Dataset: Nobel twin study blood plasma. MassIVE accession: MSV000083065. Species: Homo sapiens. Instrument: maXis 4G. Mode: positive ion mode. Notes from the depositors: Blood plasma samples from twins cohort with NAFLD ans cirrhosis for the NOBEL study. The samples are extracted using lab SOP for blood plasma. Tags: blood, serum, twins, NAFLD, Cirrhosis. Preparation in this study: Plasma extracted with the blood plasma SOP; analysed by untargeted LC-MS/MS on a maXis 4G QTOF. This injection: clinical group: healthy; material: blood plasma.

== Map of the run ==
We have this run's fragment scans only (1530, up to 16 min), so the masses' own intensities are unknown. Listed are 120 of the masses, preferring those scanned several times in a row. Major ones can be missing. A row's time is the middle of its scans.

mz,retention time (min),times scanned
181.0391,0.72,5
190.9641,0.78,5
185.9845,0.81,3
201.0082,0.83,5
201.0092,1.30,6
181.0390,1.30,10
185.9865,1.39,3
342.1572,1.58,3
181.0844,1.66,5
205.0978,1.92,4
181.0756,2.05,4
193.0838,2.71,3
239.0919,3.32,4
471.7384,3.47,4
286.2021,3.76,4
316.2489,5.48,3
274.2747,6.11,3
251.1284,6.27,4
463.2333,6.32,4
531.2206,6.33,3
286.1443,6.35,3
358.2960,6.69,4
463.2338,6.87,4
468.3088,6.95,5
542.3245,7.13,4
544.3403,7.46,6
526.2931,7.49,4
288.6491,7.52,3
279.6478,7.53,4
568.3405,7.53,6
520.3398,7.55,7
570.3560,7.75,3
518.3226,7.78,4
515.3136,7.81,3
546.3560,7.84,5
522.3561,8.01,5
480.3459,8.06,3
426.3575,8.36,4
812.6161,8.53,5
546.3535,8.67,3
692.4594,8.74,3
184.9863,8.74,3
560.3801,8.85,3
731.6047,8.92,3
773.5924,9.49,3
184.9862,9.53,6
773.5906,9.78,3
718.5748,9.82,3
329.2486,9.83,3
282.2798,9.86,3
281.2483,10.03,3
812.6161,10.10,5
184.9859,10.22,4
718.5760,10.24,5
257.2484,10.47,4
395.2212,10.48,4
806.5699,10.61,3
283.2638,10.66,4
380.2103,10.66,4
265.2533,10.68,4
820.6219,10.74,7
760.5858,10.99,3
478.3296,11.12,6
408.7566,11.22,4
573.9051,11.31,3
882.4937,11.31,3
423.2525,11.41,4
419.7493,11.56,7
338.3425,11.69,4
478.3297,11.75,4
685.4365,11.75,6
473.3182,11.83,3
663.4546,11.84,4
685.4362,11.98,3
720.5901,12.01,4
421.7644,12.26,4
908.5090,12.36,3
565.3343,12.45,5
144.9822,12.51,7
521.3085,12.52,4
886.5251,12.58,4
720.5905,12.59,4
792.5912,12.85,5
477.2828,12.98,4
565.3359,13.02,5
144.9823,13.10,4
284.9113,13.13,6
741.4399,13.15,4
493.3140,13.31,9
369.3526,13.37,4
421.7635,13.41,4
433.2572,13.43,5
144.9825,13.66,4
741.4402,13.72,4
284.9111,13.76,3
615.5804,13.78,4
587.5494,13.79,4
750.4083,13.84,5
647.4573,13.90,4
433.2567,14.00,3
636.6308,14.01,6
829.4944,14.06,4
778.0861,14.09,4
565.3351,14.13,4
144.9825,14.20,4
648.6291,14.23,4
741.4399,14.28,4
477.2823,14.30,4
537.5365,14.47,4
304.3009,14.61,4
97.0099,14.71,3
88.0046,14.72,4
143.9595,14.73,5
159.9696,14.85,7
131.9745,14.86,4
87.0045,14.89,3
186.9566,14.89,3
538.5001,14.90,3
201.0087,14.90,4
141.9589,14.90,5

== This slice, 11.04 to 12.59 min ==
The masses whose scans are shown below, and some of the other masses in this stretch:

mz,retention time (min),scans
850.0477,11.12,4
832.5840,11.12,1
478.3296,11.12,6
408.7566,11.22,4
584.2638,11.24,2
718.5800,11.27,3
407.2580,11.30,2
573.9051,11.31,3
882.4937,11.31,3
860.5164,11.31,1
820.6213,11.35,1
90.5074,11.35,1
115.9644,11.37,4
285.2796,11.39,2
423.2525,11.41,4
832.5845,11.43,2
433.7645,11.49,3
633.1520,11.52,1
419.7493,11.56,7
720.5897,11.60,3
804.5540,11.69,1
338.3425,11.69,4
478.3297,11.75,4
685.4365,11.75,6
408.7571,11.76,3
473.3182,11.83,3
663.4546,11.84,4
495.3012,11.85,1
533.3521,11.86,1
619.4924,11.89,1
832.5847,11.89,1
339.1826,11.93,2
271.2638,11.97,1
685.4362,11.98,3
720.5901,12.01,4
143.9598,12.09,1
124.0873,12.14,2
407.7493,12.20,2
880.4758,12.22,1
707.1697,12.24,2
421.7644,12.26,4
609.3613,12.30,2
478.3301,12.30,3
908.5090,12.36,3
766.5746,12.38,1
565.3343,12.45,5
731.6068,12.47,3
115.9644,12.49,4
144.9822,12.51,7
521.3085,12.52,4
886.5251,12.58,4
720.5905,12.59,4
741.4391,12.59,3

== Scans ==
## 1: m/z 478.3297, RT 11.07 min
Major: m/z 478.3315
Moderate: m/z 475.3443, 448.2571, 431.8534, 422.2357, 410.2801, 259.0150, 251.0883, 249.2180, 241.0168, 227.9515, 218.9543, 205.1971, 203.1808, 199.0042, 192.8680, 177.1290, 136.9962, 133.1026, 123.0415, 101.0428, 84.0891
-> Tentative composition C24H49NO6P+. A better scan would help confirm this.

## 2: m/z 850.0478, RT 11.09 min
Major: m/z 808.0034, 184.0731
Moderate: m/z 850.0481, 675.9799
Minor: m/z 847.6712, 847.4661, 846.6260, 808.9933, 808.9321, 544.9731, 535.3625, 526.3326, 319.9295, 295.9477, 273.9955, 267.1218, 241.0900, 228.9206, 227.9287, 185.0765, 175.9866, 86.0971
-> Neutral losses: C3H6 to 808.0034.

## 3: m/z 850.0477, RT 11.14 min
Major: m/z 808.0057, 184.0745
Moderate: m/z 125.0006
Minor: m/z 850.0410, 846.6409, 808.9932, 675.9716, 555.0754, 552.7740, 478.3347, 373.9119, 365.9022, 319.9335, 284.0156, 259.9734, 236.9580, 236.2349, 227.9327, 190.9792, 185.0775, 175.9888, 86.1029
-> Neutral losses: C3H6 to 808.0057.

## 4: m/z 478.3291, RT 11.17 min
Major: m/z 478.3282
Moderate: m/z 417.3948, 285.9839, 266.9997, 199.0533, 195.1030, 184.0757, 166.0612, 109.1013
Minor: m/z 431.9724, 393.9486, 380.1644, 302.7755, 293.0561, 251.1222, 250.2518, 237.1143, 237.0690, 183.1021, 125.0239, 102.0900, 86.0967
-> Tentative composition C24H49NO6P+. A better scan would help confirm this.

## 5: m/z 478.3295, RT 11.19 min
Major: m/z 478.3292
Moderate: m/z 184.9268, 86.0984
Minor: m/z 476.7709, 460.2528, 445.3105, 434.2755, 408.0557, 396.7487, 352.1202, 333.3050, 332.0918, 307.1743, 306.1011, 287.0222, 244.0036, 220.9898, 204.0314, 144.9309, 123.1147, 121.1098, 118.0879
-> Tentative composition C24H49NO6P+. A better scan would help confirm this.

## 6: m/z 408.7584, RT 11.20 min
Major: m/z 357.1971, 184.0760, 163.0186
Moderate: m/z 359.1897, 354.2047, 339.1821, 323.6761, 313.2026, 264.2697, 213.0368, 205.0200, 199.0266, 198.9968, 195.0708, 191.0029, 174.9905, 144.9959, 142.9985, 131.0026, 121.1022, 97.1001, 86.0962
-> No confident match or formula.

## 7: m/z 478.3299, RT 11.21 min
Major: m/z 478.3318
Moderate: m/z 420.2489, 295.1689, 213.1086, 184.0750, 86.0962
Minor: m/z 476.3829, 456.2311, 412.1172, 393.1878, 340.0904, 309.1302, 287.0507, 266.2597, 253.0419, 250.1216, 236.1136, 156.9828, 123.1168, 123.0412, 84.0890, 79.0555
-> Tentative composition C24H49NO6P+. A better scan would help confirm this.

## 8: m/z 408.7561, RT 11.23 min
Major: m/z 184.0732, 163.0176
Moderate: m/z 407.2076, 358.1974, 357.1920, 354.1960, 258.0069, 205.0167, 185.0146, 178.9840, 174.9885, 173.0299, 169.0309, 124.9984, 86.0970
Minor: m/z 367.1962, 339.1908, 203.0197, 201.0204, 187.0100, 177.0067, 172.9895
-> Unknown.

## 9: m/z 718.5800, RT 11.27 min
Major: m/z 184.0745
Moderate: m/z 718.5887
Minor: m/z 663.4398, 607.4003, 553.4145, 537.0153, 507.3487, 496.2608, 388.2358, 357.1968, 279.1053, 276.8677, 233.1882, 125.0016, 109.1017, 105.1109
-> Likely the lipid PC O-32:1 (C40H80NO7P, [M+H]+). A better scan would help confirm this.
Peaks: 109.1017: C8H13+ | 184.0745: C5H15NO4P+

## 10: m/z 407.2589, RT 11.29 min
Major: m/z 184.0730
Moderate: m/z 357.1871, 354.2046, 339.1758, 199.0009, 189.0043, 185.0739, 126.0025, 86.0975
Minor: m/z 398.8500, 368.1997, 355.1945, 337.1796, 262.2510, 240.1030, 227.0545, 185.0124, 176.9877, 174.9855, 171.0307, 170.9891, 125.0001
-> Not annotated.

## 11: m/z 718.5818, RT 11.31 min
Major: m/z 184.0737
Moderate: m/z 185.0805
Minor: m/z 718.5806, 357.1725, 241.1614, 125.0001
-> Likely the lipid PC O-32:1 (C40H80NO7P, [M+H]+).
Peaks: 125.0001: C2H6O4P+ | 184.0737: C5H15NO4P+ | 185.0805: C9H13O4+ | 718.5806: precursor

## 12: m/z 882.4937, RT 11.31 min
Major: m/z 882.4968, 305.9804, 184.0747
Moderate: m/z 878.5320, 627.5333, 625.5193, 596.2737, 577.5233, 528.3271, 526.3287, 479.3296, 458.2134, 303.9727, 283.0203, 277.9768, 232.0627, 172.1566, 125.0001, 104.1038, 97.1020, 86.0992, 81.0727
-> No annotation.

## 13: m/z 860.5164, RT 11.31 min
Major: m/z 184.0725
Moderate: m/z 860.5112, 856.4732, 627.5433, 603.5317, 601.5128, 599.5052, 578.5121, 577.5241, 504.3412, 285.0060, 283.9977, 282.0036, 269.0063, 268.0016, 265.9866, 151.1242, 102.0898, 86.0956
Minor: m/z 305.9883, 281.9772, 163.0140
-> Not annotated.

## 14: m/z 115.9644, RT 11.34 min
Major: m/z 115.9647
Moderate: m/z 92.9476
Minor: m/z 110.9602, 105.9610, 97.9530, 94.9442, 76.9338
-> Likely inorganic or metal-containing ion.

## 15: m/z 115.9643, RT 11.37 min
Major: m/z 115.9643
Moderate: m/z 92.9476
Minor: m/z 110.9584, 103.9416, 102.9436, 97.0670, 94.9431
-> Likely inorganic or metal-containing ion.

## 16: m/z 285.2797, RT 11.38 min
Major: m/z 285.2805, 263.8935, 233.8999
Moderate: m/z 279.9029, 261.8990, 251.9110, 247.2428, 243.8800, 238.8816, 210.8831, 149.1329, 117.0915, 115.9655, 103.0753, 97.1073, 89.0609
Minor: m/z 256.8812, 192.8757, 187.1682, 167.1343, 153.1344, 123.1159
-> Tentative composition C18H37O2+. Some main peaks are unassigned, so the spectrum may be mixed.

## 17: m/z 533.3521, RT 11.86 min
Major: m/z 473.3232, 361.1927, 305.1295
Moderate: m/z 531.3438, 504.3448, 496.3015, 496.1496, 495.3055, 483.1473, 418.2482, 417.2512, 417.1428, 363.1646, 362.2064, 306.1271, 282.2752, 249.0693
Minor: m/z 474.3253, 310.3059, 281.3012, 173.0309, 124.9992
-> No annotation.

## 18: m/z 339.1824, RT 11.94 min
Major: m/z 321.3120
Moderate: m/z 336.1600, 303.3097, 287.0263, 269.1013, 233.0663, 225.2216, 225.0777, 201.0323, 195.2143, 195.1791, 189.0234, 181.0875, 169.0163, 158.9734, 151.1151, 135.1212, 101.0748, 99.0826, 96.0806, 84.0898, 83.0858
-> Not annotated.

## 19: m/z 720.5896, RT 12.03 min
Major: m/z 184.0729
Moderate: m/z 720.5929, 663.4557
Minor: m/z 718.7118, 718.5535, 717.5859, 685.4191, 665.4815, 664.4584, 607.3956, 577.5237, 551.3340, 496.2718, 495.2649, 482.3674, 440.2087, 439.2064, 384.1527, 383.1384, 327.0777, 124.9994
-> [M+H]+ of PC O-32:0, C40H82NO7P (rule-based lipid annotation).
Peaks: 124.9994: C2H6O4P+ | 184.0729: C5H15NO4P+ | 577.5237: C37H69O4+ | 720.5929: precursor

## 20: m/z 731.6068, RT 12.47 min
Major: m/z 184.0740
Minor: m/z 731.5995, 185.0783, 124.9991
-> Level 3: SM 36:1;O2 | C41H83N2O6P | [M+H]+. Only the total of carbons and double bonds is known.
Peaks: 184.0740: C5H15NO4P+ | 731.5995: precursor

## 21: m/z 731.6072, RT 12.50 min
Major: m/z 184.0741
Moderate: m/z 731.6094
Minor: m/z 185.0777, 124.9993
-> SM 36:1;O2, C41H83N2O6P, [M+H]+; sphingomyelin by its class-specific fragments.
Peaks: 184.0741: C5H15NO4P+

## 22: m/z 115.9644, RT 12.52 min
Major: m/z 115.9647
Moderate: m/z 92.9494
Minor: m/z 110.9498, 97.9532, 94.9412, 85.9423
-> Likely inorganic or metal-containing ion. A better scan would help confirm this.

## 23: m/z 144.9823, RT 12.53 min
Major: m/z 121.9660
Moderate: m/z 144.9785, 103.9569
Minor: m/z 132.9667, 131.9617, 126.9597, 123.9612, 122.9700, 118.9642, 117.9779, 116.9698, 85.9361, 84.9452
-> Likely inorganic or metal-containing ion.

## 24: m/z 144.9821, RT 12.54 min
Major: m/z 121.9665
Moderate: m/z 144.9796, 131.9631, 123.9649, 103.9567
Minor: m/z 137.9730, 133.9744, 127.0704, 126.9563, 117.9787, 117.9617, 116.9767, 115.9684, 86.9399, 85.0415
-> Likely inorganic or metal-containing ion.

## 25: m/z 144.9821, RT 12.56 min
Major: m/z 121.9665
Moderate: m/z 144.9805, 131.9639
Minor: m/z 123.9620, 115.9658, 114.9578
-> Likely inorganic or metal-containing ion.

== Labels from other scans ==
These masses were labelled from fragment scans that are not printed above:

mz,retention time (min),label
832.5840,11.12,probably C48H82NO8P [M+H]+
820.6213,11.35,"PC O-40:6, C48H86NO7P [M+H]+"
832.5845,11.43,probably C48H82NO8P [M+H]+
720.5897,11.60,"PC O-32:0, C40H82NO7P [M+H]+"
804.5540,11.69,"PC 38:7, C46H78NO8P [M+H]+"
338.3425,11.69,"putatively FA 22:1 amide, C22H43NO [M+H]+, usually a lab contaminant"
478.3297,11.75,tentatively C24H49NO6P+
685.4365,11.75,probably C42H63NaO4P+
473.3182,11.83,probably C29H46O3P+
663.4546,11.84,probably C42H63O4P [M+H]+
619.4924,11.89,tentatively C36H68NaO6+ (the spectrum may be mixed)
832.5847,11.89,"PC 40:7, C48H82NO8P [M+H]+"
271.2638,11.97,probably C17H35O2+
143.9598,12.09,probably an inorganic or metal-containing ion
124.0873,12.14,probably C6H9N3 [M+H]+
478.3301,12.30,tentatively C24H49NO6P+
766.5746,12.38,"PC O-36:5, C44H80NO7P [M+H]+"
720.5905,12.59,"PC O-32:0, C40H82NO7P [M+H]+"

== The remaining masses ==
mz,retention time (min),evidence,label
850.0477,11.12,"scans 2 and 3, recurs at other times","unknown (perhaps background, or a peak's tail)"
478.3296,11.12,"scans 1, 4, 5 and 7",tentatively C24H49NO6P+
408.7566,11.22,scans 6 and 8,unknown
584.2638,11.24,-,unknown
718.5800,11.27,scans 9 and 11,"likely PC O-32:1, C40H80NO7P [M+H]+"
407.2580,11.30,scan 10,unknown
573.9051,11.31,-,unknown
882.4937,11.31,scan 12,unknown
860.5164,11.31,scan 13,unknown
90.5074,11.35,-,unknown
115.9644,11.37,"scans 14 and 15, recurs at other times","probably an inorganic or metal-containing ion (perhaps background, or a peak's tail)"
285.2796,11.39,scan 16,tentatively C18H37O2+ (the spectrum may be mixed)
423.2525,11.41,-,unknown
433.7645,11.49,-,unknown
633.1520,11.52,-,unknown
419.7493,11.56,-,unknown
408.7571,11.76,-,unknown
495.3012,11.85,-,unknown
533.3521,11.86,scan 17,unknown
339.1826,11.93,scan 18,unknown
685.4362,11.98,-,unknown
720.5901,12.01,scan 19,"PC O-32:0, C40H82NO7P [M+H]+"
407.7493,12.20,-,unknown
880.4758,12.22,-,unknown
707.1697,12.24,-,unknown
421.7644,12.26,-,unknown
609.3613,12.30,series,"probably a PEG-type polymer or detergent, one of a series 44.026 Da apart in neutral mass"
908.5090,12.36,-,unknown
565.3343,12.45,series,"probably a PEG-type polymer or detergent, one of a series 44.026 Da apart in neutral mass"
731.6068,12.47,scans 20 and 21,"SM 36:1;O2, C41H83N2O6P [M+H]+"
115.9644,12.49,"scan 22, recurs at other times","probably an inorganic or metal-containing ion (perhaps background, or a peak's tail)"
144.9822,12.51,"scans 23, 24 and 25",probably an inorganic or metal-containing ion
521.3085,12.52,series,"probably a PEG-type polymer or detergent, one of a series 44.026 Da apart in neutral mass"
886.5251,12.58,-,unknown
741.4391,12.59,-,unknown